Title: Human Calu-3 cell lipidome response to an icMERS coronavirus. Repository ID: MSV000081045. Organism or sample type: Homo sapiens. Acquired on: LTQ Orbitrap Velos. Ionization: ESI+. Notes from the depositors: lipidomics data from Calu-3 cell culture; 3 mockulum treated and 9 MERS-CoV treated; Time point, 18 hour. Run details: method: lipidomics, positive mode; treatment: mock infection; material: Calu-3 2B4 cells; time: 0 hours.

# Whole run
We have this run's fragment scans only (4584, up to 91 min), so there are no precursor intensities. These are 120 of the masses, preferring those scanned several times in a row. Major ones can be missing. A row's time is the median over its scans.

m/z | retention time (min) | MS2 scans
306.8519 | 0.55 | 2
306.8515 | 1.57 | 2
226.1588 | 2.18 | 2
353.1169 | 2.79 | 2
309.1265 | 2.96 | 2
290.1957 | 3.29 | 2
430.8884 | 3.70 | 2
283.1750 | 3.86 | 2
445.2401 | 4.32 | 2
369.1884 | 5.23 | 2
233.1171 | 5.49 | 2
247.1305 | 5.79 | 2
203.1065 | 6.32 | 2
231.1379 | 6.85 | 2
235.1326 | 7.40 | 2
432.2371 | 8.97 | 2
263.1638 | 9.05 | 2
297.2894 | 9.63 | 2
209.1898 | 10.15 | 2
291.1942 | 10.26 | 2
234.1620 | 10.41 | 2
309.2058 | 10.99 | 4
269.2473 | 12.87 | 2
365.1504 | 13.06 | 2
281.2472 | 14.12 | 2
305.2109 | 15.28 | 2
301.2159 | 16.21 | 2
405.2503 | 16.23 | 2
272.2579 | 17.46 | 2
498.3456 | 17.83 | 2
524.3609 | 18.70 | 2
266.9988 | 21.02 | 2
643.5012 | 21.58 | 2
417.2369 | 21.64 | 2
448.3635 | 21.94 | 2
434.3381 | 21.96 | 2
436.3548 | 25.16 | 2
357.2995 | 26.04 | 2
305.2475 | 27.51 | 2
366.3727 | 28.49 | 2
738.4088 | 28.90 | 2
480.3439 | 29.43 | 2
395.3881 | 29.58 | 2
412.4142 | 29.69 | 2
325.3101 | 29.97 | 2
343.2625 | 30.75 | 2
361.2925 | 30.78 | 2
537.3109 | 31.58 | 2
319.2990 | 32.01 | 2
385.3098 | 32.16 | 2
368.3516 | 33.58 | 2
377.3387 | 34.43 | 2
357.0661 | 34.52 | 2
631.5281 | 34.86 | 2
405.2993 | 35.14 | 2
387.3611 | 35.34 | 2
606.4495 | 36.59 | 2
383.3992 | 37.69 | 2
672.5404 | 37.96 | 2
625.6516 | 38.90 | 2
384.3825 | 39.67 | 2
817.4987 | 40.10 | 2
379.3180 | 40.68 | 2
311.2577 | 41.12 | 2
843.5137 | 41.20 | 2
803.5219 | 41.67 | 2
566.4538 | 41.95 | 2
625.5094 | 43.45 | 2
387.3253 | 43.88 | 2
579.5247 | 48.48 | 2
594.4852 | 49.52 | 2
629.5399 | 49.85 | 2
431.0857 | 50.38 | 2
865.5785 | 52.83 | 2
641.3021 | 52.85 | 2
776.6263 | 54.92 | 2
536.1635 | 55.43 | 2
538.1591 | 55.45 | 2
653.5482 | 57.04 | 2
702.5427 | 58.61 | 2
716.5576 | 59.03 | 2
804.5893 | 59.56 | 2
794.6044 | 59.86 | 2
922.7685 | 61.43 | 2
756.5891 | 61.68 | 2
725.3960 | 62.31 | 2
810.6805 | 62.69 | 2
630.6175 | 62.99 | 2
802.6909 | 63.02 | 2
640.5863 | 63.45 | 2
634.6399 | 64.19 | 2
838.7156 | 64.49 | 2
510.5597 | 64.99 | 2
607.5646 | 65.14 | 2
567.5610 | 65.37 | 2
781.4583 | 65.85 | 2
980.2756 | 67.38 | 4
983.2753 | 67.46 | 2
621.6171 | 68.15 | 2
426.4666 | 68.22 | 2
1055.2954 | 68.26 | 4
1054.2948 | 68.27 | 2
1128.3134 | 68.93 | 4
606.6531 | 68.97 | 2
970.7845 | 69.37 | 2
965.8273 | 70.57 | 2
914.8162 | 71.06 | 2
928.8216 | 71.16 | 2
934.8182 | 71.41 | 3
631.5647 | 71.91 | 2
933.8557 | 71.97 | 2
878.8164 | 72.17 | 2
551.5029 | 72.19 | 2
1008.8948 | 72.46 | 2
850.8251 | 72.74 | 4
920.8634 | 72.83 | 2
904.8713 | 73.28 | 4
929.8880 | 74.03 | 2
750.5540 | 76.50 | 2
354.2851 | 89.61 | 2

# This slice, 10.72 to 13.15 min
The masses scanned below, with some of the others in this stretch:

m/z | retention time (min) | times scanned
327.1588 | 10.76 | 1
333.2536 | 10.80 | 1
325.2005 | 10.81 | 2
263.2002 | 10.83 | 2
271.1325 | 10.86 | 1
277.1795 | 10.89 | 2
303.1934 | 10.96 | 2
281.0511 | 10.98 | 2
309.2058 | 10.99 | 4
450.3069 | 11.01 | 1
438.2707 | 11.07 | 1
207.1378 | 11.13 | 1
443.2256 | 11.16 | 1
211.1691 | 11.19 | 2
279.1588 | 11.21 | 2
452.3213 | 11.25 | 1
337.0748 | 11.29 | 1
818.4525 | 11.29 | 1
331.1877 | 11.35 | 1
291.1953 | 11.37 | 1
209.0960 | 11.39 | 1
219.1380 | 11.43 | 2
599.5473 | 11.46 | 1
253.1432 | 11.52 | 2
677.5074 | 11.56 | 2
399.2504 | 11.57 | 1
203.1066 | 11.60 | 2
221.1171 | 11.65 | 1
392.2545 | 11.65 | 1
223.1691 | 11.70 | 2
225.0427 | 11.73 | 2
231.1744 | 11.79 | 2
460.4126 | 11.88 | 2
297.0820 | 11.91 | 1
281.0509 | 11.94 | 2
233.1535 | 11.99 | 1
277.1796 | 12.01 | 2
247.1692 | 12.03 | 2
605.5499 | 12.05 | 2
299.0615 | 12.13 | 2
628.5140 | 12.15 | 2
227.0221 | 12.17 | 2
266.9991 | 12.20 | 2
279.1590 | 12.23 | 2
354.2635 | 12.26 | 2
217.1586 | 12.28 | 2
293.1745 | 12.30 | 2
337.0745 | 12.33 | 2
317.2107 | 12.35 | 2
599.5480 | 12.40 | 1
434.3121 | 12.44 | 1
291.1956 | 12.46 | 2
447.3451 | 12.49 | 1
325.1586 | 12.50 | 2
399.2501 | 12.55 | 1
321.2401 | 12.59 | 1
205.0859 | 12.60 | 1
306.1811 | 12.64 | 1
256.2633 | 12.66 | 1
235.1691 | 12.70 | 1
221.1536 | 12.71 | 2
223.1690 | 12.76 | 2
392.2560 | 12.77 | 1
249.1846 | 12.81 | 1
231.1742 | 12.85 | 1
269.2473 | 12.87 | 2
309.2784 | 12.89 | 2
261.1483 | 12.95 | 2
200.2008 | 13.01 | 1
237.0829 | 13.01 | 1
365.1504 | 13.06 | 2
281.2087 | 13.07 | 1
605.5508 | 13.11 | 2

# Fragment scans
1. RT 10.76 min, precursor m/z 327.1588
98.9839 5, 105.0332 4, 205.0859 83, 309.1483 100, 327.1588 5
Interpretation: Assigned product ions: 309.1483 C20H21O3+, 205.0859 C12H13O3+, 105.0332 C7H5O+. Composition C20H23O4+; not identified further. (p = 1.00)

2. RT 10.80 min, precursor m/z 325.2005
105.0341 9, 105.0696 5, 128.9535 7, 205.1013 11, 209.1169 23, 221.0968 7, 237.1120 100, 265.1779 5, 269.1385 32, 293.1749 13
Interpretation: Fragment formulas: 269.1385 C14H21O5+, 237.1120 C13H17O4+, 209.1169 C12H17O3+. Likely formula C18H28O5 ([M+H]+, ion C18H29O5+). (p = 0.78)

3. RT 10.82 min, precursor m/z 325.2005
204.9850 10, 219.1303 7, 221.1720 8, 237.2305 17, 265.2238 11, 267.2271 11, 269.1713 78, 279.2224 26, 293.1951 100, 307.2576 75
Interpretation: Best ion formula, uncertain: C18H29O5+. This scan alone may not settle the call. Some main peaks are unassigned, so the spectrum may be mixed.

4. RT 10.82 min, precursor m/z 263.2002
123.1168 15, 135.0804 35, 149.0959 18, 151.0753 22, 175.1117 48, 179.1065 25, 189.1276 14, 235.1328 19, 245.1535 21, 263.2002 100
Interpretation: Fragments: 179.1065 C11H15O2+, 175.1117 C12H15O+, 151.0753 C9H11O2+, 149.0959 C10H13O+, 135.0804 C9H11O+, 123.1168 C9H15+. Composition C17H27O2+; not identified further. (p = 0.99)

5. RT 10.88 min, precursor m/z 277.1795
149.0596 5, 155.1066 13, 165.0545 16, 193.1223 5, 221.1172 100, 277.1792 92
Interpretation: Composition C17H25O3+; not identified further. (p = 1.00)

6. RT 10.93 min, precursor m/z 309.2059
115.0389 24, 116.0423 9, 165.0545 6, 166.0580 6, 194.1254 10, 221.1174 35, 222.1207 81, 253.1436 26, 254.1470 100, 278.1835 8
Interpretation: Composition C18H29O4+; not identified further. This scan alone may not settle the call. Some main peaks are unassigned, so the spectrum may be mixed.

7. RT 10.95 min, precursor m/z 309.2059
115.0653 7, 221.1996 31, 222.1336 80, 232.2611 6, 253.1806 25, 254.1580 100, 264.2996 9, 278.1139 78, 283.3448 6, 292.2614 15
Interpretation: Composition C18H29O4+; not identified further. This scan alone may not settle the call. Some main peaks are unassigned, so the spectrum may be mixed.

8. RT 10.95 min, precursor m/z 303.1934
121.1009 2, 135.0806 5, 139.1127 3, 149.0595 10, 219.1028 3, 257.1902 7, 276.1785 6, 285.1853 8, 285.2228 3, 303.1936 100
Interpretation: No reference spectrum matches. No formula scored well. Low-mass fragments fit 135.0806 C9H11O+, 121.1009 C9H13+.

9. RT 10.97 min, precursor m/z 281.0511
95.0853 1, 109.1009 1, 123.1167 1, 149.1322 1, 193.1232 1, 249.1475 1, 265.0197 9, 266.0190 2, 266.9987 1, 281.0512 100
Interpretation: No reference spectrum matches. No formula scored well.

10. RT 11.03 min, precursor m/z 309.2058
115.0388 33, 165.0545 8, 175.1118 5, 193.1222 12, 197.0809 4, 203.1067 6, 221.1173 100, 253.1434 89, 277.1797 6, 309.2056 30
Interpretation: Composition C18H29O4+; not identified further. (p = 0.99)

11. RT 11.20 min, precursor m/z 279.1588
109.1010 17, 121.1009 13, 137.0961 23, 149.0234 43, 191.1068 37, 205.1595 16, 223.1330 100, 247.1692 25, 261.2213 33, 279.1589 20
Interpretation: Likely formula C16H22O4 ([M+H]+, ion C16H23O4+). (p = 0.96).
Structure candidates for C16H22O4 [M+H]+, most likely first: Dibutyl phthalate, CCCCOC(=O)c1ccccc1C(=O)OCCCC (19%); Diisobutyl phthalate, CC(C)COC(=O)c1ccccc1C(=O)OCC(C)C (12%); none of these (69%)

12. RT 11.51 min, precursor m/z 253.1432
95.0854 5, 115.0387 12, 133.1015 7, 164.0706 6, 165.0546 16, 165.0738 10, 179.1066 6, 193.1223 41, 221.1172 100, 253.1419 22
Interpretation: Likely formula C14H20O4 ([M+H]+, ion C14H21O4+). (p = 0.94).
Structure candidates for C14H20O4 [M+H]+, most likely first: COC(=O)CCC(=O)C1=C(C)C(=O)CCC1(C)C (in silico) (9%); COC(=O)C1(C)CC2C(=O)CC1(C)C(=O)C2(C)C (7%); none of these (84%)

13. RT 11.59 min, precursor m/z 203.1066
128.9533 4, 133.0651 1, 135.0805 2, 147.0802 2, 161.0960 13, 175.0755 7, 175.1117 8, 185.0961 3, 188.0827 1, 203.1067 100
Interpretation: Assigned product ions: 175.1117 C12H15O+, 175.0755 C11H11O2+, 161.0960 C11H13O+. Composition C13H15O2+; not identified further. (p = 0.97)

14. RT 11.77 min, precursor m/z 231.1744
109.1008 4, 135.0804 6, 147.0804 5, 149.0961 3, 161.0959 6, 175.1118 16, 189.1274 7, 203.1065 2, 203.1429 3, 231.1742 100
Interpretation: Composition C16H23O+; not identified further. (p = 0.99)

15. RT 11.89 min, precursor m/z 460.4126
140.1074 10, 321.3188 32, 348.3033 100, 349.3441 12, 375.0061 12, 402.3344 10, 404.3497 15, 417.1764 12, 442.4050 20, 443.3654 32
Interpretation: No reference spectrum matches. No formula scored well. Losses from the precursor: C4H8 to 404.3497. Low-mass fragments fit 140.1074 C8H14NO+.

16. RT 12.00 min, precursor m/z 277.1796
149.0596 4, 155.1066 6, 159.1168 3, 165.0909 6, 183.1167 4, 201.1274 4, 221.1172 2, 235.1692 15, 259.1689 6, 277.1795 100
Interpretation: Composition C17H25O3+; not identified further. (p = 0.99)

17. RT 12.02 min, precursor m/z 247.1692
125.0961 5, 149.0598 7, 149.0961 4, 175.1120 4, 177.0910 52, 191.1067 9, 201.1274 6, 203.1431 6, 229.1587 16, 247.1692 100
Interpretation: Composition C16H23O2+; not identified further. (p = 1.00)

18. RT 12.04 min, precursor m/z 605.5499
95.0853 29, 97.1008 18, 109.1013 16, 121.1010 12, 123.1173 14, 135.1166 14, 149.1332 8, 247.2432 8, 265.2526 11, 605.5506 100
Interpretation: Peaks explained: 135.1166 C10H15+, 123.1173 C9H15+, 121.1010 C9H13+, 109.1013 C8H13+, 97.1008 C7H13+, 95.0853 C7H11+. Likely formula C39H74O5 ([M+H-H2O]+, ion C39H73O4+). (p = 0.91)

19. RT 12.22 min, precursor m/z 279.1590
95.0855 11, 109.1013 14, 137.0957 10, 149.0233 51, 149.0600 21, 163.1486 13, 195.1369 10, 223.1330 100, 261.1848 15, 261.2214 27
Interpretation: Likely formula C16H22O4 ([M+H]+, ion C16H23O4+). (p = 0.96). Class: Benzene and substituted derivatives.
Structure candidates for C16H22O4 [M+H]+, most likely first: Dibutyl phthalate, CCCCOC(=O)c1ccccc1C(=O)OCCCC (15%); Diisobutyl phthalate, CC(C)COC(=O)c1ccccc1C(=O)OCC(C)C (8%); MEHP, CCCCC(CC)COC(=O)c1ccccc1C(=O)O (3%); none of these (74%)

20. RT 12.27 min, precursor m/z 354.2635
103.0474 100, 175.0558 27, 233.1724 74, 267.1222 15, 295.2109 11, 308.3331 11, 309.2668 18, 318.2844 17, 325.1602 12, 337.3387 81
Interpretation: Best ion formula, uncertain: C20H36NO4+. Some main peaks are unassigned, so the spectrum may be mixed.

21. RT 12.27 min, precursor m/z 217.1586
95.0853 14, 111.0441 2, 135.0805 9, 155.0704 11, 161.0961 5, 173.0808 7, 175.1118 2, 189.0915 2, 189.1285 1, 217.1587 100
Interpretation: Composition C15H21O+; not identified further. (p = 0.97)

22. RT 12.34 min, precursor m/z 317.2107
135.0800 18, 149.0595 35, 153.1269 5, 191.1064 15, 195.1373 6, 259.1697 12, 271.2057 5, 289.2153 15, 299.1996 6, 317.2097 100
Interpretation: Composition C20H29O3+; not identified further. (p = 0.99)

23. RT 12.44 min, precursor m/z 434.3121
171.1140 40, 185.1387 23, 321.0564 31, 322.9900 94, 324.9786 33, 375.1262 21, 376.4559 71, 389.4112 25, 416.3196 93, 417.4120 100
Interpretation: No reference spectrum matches. No formula scored well.

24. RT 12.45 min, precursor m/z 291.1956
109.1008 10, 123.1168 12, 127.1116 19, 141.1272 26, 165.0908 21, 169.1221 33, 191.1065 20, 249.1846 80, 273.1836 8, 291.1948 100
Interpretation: Composition C18H27O3+; not identified further. (p = 0.97)

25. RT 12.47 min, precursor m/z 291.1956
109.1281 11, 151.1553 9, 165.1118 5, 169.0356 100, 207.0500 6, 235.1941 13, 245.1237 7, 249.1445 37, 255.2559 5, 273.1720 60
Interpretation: Composition C18H27O3+; not identified further. This scan alone may not settle the call. Some main peaks are unassigned, so the spectrum may be mixed.

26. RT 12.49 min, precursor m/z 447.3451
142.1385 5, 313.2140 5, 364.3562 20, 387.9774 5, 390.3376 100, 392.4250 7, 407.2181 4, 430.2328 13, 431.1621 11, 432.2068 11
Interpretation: Best ion formula, uncertain: C28H47O4+. This scan alone may not settle the call. Some main peaks are unassigned, so the spectrum may be mixed.

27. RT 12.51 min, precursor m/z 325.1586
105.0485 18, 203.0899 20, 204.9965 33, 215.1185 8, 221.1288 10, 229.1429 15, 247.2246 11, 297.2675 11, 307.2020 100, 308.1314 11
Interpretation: Composition C24H21O+; not identified further. This scan alone may not settle the call. Some main peaks are unassigned, so the spectrum may be mixed.

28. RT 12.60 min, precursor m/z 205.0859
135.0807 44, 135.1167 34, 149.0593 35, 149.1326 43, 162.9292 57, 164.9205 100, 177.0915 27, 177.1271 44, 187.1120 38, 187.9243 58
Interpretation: Best ion formula, uncertain: C12H13O3+. This spectrum alone may not be enough to confirm it.

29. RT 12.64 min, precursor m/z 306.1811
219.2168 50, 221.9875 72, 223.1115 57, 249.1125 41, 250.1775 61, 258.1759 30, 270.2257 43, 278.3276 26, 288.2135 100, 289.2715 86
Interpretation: Best ion formula, uncertain: C16H24N3O3+. This scan alone may not settle the call. Some main peaks are unassigned, so the spectrum may be mixed.

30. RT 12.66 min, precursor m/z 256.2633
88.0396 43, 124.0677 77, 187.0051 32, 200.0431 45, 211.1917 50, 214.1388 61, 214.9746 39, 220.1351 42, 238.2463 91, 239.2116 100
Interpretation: Composition C16H34NO+; not identified further. This scan alone may not settle the call. Some main peaks are unassigned, so the spectrum may be mixed.

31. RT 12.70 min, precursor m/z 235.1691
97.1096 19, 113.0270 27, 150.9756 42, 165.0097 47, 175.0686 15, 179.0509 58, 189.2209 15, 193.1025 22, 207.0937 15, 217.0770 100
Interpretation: Composition C15H23O2+; not identified further. This scan alone may not settle the call. Some main peaks are unassigned, so the spectrum may be mixed.

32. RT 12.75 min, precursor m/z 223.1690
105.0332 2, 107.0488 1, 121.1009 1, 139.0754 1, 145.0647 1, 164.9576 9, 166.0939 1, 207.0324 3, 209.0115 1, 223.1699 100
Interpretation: Best ion formula, uncertain: C14H23O2+.

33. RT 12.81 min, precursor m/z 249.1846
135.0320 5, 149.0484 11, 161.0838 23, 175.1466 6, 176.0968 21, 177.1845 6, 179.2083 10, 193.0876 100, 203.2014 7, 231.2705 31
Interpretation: Best ion formula, uncertain: C16H25O2+. Another ion of the same compound would help confirm this. Some main peaks are unassigned, so the spectrum may be mixed.

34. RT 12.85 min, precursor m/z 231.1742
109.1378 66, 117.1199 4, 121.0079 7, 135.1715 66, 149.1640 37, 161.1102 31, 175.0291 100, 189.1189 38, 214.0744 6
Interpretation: Composition C16H23O+; not identified further. This scan alone may not settle the call. Some main peaks are unassigned, so the spectrum may be mixed.

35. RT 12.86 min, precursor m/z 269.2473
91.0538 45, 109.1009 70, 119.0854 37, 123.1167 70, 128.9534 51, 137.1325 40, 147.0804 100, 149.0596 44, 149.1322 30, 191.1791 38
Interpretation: Likely formula C17H32O2 ([M+H]+, ion C17H33O2+). (p = 0.84)

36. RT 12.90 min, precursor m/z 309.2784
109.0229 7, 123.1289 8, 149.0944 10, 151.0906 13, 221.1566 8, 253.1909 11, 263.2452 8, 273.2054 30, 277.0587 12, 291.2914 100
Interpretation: Composition C20H37O2+; not identified further. This scan alone may not settle the call. Some main peaks are unassigned, so the spectrum may be mixed.

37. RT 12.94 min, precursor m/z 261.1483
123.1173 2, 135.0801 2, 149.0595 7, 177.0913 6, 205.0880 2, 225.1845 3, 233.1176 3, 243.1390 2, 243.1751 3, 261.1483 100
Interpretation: Peaks explained: 233.1176 C14H17O3+, 177.0913 C11H13O2+, 149.0595 C9H9O2+, 135.0801 C9H11O+. Composition C16H21O3+; not identified further. (p = 0.99)

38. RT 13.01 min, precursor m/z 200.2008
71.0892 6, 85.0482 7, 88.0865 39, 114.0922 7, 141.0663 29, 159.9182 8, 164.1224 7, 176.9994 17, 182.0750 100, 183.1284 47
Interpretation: Best ion formula, uncertain: C12H26NO+. This scan alone may not settle the call. Some main peaks are unassigned, so the spectrum may be mixed.

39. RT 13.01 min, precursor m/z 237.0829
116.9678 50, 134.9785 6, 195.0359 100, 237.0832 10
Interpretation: Likely inorganic or metal-containing ion. (p = 0.93)

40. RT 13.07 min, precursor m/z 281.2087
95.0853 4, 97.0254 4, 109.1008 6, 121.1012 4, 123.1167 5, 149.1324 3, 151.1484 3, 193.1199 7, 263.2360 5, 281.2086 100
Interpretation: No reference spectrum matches. No formula scored well.

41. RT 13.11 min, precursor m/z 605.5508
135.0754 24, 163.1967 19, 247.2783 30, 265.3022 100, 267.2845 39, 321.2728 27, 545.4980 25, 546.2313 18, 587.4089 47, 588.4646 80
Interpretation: Composition C39H73O4+; not identified further. This scan alone may not settle the call. Some main peaks are unassigned, so the spectrum may be mixed.

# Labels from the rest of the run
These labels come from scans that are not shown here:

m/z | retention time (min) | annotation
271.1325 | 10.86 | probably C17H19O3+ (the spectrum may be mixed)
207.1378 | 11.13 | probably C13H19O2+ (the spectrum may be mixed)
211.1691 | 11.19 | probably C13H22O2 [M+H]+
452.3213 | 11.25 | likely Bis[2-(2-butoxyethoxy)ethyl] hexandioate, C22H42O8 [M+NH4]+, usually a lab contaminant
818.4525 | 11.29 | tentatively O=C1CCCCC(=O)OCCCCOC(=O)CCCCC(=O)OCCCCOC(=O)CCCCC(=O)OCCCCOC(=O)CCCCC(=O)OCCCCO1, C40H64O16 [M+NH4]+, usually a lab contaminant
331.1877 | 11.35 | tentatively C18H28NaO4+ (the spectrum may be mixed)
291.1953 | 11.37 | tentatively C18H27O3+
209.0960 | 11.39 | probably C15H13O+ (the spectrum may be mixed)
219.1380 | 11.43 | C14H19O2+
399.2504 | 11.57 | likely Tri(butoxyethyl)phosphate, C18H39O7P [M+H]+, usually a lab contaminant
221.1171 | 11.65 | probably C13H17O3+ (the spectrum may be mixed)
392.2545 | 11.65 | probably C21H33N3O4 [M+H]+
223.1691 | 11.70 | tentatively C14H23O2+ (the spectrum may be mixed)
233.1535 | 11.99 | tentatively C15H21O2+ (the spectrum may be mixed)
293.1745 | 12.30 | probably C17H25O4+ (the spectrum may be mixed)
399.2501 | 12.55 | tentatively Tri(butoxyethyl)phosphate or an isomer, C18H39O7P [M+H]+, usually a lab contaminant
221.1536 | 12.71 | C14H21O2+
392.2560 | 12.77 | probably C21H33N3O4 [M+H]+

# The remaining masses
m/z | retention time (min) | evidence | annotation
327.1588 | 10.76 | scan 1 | C20H23O4+
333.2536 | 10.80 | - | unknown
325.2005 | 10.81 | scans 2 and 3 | probably C18H28O5 [M+H]+
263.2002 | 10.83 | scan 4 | C17H27O2+
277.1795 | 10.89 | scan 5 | C17H25O3+
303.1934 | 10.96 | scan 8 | unknown
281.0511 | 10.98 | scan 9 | unknown
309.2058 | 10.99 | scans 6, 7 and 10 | probably C18H29O4+ (the spectrum may be mixed)
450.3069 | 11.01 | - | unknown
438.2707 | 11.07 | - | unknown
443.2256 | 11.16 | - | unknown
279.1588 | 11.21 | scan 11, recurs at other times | probably C16H22O4 [M+H]+ (perhaps background, or a peak's tail)
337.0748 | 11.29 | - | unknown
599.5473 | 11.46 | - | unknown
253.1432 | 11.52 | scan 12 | probably C14H20O4 [M+H]+
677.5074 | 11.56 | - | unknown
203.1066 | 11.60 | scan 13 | C13H15O2+
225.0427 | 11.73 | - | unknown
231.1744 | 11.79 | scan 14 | C16H23O+
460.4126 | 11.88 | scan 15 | unknown
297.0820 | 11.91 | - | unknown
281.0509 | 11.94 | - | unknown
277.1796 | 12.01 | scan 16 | C17H25O3+
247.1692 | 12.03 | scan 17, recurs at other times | C16H23O2+ (perhaps background, or a peak's tail)
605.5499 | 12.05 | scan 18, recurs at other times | probably C39H74O5 [M+H-H2O]+ (perhaps background, or a peak's tail)
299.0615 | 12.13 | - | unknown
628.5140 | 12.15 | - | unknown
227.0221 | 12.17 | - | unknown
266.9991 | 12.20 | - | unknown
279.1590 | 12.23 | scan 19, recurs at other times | probably C16H22O4 [M+H]+ (perhaps background, or a peak's tail)
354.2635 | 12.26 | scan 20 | tentatively C20H36NO4+ (the spectrum may be mixed)
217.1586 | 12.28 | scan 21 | C15H21O+
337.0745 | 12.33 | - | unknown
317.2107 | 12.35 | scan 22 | C20H29O3+
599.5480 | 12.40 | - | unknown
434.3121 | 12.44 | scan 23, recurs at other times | unknown (perhaps background, or a peak's tail)
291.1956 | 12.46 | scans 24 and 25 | C18H27O3+
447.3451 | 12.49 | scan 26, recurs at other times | tentatively C28H47O4+ (the spectrum may be mixed) (perhaps background, or a peak's tail)
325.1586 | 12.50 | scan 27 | probably C24H21O+ (the spectrum may be mixed)
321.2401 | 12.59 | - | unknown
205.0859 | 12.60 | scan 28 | tentatively C12H13O3+
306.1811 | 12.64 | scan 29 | tentatively C16H24N3O3+ (the spectrum may be mixed)
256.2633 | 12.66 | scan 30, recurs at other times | probably C16H34NO+ (the spectrum may be mixed) (perhaps background, or a peak's tail)
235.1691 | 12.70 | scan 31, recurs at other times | probably C15H23O2+ (the spectrum may be mixed) (perhaps background, or a peak's tail)
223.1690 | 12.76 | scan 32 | tentatively C14H23O2+
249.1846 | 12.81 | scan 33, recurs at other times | tentatively C16H25O2+ (the spectrum may be mixed) (perhaps background, or a peak's tail)
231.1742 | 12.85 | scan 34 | probably C16H23O+ (the spectrum may be mixed)
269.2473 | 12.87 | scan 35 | probably C17H32O2 [M+H]+
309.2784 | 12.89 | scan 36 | probably C20H37O2+ (the spectrum may be mixed)
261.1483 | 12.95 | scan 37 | C16H21O3+
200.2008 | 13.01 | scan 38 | tentatively C12H26NO+ (the spectrum may be mixed)
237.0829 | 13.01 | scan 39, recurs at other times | probably an inorganic or metal-containing ion (perhaps background, or a peak's tail)
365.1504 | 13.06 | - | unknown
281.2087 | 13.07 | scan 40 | unknown
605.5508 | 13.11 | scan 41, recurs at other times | probably C39H73O4+ (the spectrum may be mixed) (perhaps background, or a peak's tail)